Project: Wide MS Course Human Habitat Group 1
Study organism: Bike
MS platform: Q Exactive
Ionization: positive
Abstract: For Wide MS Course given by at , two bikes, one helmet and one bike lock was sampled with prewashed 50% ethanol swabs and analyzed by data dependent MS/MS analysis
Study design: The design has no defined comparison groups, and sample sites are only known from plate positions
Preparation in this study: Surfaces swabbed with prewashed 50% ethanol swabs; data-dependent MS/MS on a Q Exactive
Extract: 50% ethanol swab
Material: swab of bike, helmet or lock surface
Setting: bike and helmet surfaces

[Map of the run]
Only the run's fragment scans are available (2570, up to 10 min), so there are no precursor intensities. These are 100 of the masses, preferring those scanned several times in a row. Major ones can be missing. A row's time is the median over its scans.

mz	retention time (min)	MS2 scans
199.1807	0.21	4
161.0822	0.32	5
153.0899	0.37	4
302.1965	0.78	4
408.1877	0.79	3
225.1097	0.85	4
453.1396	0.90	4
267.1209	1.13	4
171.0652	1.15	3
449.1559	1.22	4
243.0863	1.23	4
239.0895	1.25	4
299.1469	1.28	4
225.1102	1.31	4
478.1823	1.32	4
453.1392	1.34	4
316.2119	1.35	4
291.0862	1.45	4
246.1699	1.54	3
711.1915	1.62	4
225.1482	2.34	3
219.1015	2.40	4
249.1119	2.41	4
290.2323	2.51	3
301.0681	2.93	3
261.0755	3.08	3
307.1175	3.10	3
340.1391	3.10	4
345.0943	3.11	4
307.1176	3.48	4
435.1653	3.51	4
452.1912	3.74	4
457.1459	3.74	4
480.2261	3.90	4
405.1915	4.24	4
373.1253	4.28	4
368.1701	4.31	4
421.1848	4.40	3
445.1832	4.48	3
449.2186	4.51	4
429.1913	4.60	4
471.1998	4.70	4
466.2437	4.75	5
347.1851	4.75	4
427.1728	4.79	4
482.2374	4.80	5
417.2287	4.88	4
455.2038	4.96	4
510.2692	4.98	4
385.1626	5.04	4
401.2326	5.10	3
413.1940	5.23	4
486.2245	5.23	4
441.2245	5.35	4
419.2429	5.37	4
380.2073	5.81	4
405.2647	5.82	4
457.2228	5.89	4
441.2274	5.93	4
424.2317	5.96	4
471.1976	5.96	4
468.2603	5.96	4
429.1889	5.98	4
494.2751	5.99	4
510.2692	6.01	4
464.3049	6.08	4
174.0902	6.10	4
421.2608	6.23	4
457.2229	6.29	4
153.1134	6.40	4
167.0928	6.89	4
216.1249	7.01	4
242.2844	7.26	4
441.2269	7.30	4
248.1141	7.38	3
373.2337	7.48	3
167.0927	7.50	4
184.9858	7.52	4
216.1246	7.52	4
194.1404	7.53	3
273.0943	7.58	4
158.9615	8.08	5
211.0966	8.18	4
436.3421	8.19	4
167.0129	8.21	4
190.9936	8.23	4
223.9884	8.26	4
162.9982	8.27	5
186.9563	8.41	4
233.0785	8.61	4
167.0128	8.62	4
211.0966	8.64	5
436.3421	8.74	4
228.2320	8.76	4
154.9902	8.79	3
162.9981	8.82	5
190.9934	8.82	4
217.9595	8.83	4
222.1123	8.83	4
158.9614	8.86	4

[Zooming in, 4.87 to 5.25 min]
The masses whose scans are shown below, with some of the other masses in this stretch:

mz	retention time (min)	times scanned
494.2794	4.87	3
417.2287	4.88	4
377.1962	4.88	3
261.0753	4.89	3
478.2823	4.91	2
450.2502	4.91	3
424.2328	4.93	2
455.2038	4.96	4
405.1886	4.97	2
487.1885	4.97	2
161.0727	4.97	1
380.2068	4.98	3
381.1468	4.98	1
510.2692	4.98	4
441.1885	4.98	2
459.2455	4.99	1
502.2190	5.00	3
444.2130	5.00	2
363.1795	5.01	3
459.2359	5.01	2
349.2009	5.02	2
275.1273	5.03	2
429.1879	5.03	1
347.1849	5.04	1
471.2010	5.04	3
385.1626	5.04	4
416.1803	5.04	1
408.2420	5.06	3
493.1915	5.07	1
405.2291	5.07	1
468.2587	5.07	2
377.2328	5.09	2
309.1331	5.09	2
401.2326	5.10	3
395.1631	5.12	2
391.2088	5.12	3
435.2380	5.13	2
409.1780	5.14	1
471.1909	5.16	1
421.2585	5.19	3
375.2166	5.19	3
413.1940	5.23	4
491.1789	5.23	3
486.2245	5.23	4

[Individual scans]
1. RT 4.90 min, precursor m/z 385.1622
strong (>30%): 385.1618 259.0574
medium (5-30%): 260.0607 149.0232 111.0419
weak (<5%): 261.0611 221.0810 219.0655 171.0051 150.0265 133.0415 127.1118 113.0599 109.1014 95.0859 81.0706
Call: Likely formula C20H26O6 ([M+Na]+, ion C20H26NaO6+).
Peaks:
- m/z 109.1014 C8H13+
- m/z 111.0419 C4H8NaO2+
- m/z 259.0574 C12H12NaO5+ (C8H14O lost)
- m/z 385.1618 C20H26NaO6+ precursor

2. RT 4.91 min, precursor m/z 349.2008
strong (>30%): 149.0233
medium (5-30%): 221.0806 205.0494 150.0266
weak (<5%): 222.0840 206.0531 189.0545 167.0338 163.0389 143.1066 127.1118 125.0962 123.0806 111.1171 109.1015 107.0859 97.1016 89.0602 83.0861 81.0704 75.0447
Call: Likely formula C20H28O5 ([M+H]+, ion C20H29O5+).
Peaks:
- m/z 127.1118 C8H15O+
- m/z 205.0494 C11H9O4+ (C9H20O lost)
- m/z 221.0806 C12H13O4+ (C8H16O lost)

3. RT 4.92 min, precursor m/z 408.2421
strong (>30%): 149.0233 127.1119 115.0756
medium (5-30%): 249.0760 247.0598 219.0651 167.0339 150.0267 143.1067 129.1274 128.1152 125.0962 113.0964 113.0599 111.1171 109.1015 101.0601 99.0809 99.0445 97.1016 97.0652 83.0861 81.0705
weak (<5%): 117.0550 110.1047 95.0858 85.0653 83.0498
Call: Small ions: 143.1067 C8H15O2+, 129.1274 C8H17O+, 127.1119 C8H15O+, 115.0756 C6H11O2+, 113.0964 C7H13O+, 113.0599 C6H9O2+, 111.1171 C8H15+, 109.1015 C8H13+, 101.0601 C5H9O2+, 99.0809 C6H11O+, 99.0445 C5H7O2+, 97.1016 C7H13+, 97.0652 C6H9O+, 83.0861 C6H11+, 81.0705 C6H9+. Candidate ion formulas, none certain: C19H38NO6S+ 0.27.

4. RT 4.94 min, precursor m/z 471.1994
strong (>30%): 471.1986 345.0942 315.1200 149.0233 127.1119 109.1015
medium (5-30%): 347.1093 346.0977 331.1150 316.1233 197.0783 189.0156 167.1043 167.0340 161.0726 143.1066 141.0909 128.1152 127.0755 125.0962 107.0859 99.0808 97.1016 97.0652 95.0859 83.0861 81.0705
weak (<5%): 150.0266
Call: Small ions: 143.1066 C8H15O2+, 141.0909 C8H13O2+, 127.1119 C8H15O+, 127.0755 C7H11O2+, 109.1015 C8H13+, 107.0859 C8H11+, 99.0808 C6H11O+, 97.1016 C7H13+, 97.0652 C6H9O+, 95.0859 C7H11+, 83.0861 C6H11+, 81.0705 C6H9+. Candidate ion formulas, none certain: C24H32NaO8+ 0.14.

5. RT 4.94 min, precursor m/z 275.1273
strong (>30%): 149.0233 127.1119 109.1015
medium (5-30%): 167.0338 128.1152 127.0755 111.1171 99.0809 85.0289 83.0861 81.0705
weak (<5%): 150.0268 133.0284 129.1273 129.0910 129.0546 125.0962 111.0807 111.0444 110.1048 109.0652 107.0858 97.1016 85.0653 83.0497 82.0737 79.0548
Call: Likely formula C16H18O4 ([M+H]+, ion C16H19O4+).
Peaks:
- m/z 81.0705 C6H9+ (C10H10O4 lost)
- m/z 83.0861 C6H11+ (C10H8O4 lost)
- m/z 85.0289 C4H5O2+ (C12H14O2 lost)
- m/z 99.0809 C6H11O+ (C10H8O3 lost)
- m/z 109.1015 C8H13+ (C8H6O4 lost)
- m/z 111.1171 C8H15+ (C8H4O4 lost)
- m/z 127.0755 C7H11O2+ (C9H8O2 lost)
- m/z 127.1119 C8H15O+ (C8H4O3 lost)
- m/z 167.0338 C8H7O4+ (C8H12 lost)

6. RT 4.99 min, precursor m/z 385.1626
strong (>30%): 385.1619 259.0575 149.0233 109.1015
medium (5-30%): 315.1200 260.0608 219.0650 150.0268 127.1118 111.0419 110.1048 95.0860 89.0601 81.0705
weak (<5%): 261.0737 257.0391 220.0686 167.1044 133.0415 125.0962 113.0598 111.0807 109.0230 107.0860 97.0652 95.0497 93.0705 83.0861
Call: Likely formula C20H26O6 ([M+Na]+, ion C20H26NaO6+).
Peaks:
- m/z 81.0705 C6H9+
- m/z 83.0861 C6H11+
- m/z 89.0601 C4H9O2+
- m/z 95.0860 C7H11+
- m/z 109.1015 C8H13+
- m/z 111.0419 C4H8NaO2+
- m/z 113.0598 C6H9O2+
- m/z 127.1118 C8H15O+
- m/z 219.0650 C12H11O4+ (C8H15NaO2 lost)
- m/z 259.0575 C12H12NaO5+ (C8H14O lost)
- m/z 315.1200 C16H20NaO5+ (C4H6O lost)
- m/z 385.1619 C20H26NaO6+ precursor

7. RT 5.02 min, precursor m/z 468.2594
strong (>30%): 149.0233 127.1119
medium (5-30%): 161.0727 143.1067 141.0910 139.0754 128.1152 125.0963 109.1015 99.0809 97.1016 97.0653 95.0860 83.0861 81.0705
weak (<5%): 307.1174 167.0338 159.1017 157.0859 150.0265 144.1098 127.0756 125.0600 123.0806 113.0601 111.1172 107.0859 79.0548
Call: Likely formula C24H34O8 ([M+NH4]+, ion C24H38NO8+).
Peaks:
- m/z 81.0705 C6H9+
- m/z 83.0861 C6H11+
- m/z 95.0860 C7H11+
- m/z 97.0653 C6H9O+
- m/z 97.1016 C7H13+
- m/z 99.0809 C6H11O+
- m/z 107.0859 C8H11+
- m/z 109.1015 C8H13+
- m/z 125.0600 C7H9O2+
- m/z 127.1119 C8H15O+
- m/z 139.0754 C8H11O2+
- m/z 141.0910 C8H13O2+
- m/z 143.1067 C8H15O2+
- m/z 157.0859 C8H13O3+
- m/z 167.0338 C8H7O4+

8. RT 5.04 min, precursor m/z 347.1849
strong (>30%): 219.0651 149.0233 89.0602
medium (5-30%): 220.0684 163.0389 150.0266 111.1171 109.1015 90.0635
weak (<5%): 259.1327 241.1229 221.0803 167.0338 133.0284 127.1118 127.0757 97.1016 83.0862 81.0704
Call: Likely formula C20H26O5 ([M+H]+, ion C20H27O5+).
Peaks:
- m/z 109.1015 C8H13+
- m/z 111.1171 C8H15+
- m/z 163.0389 C9H7O3+ (C11H20O2 lost)
- m/z 219.0651 C12H11O4+ (C8H16O lost)

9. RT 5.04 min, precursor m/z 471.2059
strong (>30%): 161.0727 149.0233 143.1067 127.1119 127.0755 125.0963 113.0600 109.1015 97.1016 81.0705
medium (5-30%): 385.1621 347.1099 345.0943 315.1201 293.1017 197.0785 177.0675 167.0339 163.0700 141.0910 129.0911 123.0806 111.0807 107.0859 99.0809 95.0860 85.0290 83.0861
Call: Small ions: 143.1067 C8H15O2+, 141.0910 C8H13O2+, 129.0911 C7H13O2+, 127.1119 C8H15O+, 127.0755 C7H11O2+, 113.0600 C6H9O2+, 111.0807 C7H11O+, 109.1015 C8H13+, 107.0859 C8H11+, 99.0809 C6H11O+, 97.1016 C7H13+, 95.0860 C7H11+, 85.0290 C4H5O2+, 83.0861 C6H11+, 81.0705 C6H9+.

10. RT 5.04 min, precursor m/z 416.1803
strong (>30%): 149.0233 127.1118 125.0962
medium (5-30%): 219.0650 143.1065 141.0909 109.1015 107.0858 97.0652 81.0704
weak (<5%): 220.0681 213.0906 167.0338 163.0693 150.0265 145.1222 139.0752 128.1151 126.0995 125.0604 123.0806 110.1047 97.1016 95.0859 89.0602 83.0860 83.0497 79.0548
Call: Small ions: 143.1065 C8H15O2+, 141.0909 C8H13O2+, 127.1118 C8H15O+, 109.1015 C8H13+, 107.0858 C8H11+, 97.0652 C6H9O+, 81.0704 C6H9+.

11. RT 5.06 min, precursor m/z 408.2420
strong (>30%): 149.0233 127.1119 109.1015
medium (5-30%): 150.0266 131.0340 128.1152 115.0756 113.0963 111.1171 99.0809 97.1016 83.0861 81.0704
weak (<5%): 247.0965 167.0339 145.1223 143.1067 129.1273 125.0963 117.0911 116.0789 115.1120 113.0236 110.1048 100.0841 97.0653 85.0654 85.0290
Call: Candidate ion formulas, none certain: C19H38NO6S+ 0.61. If right, neutral C19H37NO6S, [M+H]+. Under C19H38NO6S+: assigned ions: 131.0340 C5H7O4+, 129.1273 C8H17O+, 127.1119 C8H15O+, 115.0756 C6H11O2+, 113.0963 C7H13O+, 111.1171 C8H15+, 109.1015 C8H13+, 99.0809 C6H11O+, 97.1016 C7H13+, 83.0861 C6H11+, 81.0704 C6H9+.

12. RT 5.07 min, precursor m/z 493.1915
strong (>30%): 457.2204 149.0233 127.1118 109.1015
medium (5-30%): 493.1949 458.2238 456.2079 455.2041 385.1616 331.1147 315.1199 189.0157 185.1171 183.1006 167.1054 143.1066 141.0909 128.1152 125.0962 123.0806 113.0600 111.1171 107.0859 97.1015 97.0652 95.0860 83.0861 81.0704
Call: Tentative composition C21H33O13+.
Peaks:
- m/z 81.0704 C6H9+
- m/z 83.0861 C6H11+
- m/z 95.0860 C7H11+
- m/z 97.0652 C6H9O+
- m/z 97.1015 C7H13+
- m/z 107.0859 C8H11+
- m/z 109.1015 C8H13+
- m/z 111.1171 C8H15+
- m/z 113.0600 C6H9O2+
- m/z 127.1118 C8H15O+
- m/z 141.0909 C8H13O2+
- m/z 143.1066 C8H15O2+
- m/z 185.1171 C10H17O3+
- m/z 493.1949 C21H33O13+ precursor

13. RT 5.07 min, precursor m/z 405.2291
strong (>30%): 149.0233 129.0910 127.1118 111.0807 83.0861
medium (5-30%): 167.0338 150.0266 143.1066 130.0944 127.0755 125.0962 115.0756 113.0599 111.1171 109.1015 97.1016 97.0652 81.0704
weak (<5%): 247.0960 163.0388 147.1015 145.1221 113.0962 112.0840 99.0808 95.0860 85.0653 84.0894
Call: Small ions: 143.1066 C8H15O2+, 129.0910 C7H13O2+, 127.1118 C8H15O+, 127.0755 C7H11O2+, 115.0756 C6H11O2+, 113.0599 C6H9O2+, 111.1171 C8H15+, 111.0807 C7H11O+, 109.1015 C8H13+, 97.1016 C7H13+, 97.0652 C6H9O+, 83.0861 C6H11+, 81.0704 C6H9+.

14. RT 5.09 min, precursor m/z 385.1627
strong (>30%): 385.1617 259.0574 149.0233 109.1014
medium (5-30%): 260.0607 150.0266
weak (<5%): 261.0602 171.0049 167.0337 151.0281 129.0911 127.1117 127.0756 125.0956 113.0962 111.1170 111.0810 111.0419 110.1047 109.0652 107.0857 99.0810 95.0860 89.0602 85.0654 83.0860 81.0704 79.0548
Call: Likely formula C20H26O6 ([M+Na]+, ion C20H26NaO6+).
Peaks:
- m/z 81.0704 C6H9+
- m/z 83.0860 C6H11+
- m/z 109.1014 C8H13+
- m/z 111.0419 C4H8NaO2+
- m/z 127.1117 C8H15O+
- m/z 167.0337 C8H7O4+
- m/z 259.0574 C12H12NaO5+ (C8H14O lost)
- m/z 385.1617 C20H26NaO6+ precursor

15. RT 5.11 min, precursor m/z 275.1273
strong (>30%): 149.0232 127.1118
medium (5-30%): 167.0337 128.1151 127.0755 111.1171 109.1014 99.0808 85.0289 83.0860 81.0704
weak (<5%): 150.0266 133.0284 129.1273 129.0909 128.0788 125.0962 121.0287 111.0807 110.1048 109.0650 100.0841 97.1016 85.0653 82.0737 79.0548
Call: Likely formula C16H18O4 ([M+H]+, ion C16H19O4+).
Peaks:
- m/z 81.0704 C6H9+ (C10H10O4 lost)
- m/z 83.0860 C6H11+ (C10H8O4 lost)
- m/z 85.0289 C4H5O2+ (C12H14O2 lost)
- m/z 99.0808 C6H11O+ (C10H8O3 lost)
- m/z 109.1014 C8H13+ (C8H6O4 lost)
- m/z 111.1171 C8H15+ (C8H4O4 lost)
- m/z 127.0755 C7H11O2+ (C9H8O2 lost)
- m/z 127.1118 C8H15O+ (C8H4O3 lost)
- m/z 167.0337 C8H7O4+ (C8H12 lost)

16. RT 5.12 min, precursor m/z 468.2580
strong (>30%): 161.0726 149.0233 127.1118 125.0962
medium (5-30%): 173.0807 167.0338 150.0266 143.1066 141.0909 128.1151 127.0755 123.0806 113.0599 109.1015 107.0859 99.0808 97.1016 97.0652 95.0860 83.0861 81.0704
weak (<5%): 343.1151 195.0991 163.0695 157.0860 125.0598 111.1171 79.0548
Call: Likely formula C24H34O8 ([M+NH4]+, ion C24H38NO8+).
Peaks:
- m/z 79.0548 C6H7+
- m/z 81.0704 C6H9+
- m/z 83.0861 C6H11+
- m/z 95.0860 C7H11+
- m/z 97.0652 C6H9O+
- m/z 97.1016 C7H13+
- m/z 99.0808 C6H11O+
- m/z 107.0859 C8H11+
- m/z 109.1015 C8H13+
- m/z 113.0599 C6H9O2+
- m/z 125.0598 C7H9O2+
- m/z 127.0755 C7H11O2+
- m/z 127.1118 C8H15O+
- m/z 141.0909 C8H13O2+
- m/z 143.1066 C8H15O2+
- m/z 167.0338 C8H7O4+
- m/z 173.0807 C8H13O4+

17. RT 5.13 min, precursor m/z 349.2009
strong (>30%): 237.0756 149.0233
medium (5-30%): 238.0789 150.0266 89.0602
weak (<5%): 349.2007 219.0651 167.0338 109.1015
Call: Likely formula C20H28O5 ([M+H]+, ion C20H29O5+). Likely class: Benzene and substituted derivatives.
Peaks:
- m/z 237.0756 C12H13O5+ (C8H16 lost)
- m/z 349.2007 C20H29O5+ precursor

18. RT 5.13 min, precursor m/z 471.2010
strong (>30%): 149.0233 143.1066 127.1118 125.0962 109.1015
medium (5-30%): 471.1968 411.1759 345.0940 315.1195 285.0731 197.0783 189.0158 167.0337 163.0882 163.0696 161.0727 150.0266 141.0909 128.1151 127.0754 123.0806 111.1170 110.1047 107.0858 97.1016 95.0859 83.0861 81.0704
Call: Small ions: 143.1066 C8H15O2+, 141.0909 C8H13O2+, 127.1118 C8H15O+, 127.0754 C7H11O2+, 111.1170 C8H15+, 109.1015 C8H13+, 107.0858 C8H11+, 97.1016 C7H13+, 95.0859 C7H11+, 83.0861 C6H11+, 81.0704 C6H9+.

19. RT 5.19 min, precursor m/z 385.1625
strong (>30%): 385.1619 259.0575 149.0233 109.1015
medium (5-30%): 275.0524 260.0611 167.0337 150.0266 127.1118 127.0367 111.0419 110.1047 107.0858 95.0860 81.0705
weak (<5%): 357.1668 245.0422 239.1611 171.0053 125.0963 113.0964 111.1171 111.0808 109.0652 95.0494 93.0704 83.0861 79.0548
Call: Likely formula C20H26O6 ([M+Na]+, ion C20H26NaO6+).
Peaks:
- m/z 81.0705 C6H9+
- m/z 83.0861 C6H11+
- m/z 95.0860 C7H11+
- m/z 107.0858 C8H11+
- m/z 109.0652 C7H9O+
- m/z 109.1015 C8H13+
- m/z 111.0419 C4H8NaO2+
- m/z 111.1171 C8H15+
- m/z 127.0367 C4H8NaO3+
- m/z 127.1118 C8H15O+
- m/z 167.0337 C8H7O4+
- m/z 259.0575 C12H12NaO5+ (C8H14O lost)
- m/z 275.0524 C12H12NaO6+ (C8H14 lost)
- m/z 357.1668 C19H26NaO5+ (CO lost)
- m/z 385.1619 C20H26NaO6+ precursor

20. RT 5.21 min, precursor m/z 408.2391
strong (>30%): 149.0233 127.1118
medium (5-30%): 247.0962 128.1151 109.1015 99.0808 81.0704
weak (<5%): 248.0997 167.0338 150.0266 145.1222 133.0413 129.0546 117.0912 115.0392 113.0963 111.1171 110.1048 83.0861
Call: Small ions: 127.1118 C8H15O+, 109.1015 C8H13+, 99.0808 C6H11O+, 81.0704 C6H9+. Candidate ion formulas, none certain: C22H34NO6+ 0.34.

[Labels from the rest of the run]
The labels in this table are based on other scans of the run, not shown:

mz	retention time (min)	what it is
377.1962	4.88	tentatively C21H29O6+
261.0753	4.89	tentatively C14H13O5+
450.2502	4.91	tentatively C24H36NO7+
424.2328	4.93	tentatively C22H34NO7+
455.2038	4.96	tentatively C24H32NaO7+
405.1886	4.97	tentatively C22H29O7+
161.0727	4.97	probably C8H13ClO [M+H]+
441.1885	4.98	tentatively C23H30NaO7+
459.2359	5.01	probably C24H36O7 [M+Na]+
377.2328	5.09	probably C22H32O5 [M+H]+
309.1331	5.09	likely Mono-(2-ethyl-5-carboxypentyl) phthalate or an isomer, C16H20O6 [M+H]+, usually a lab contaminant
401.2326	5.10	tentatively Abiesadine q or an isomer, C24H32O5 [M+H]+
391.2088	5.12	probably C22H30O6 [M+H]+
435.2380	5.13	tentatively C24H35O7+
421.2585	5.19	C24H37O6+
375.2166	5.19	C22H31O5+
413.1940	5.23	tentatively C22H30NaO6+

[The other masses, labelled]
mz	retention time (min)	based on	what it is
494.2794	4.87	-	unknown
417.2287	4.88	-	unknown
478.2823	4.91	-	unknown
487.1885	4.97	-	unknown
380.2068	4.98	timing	probably [M+NH4]+ of the molecule that gives 385.1626 (C20H26O6)
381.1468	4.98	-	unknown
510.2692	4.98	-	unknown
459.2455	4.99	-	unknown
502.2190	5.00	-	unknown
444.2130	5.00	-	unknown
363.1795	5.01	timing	probably [M+H]+ of the molecule that gives 385.1626 (C20H26O6)
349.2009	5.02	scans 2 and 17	probably C20H28O5 [M+H]+
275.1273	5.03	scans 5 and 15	probably C16H18O4 [M+H]+
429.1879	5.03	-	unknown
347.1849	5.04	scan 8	probably C20H26O5 [M+H]+
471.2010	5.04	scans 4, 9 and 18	unknown
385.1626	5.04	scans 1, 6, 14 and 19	probably C20H26O6 [M+Na]+
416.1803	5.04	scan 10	unknown
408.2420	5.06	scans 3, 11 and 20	unknown
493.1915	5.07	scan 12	tentatively C21H33O13+
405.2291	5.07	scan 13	unknown
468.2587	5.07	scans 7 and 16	probably C24H34O8 [M+NH4]+
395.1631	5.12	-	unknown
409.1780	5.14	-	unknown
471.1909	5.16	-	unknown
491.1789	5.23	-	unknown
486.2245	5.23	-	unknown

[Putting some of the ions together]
- At 5.04 min, 3 masses probably come from one molecule, C20H26O6: 385.1626 [M+Na]+, 363.1795 [M+H]+ and 380.2068 [M+NH4]+.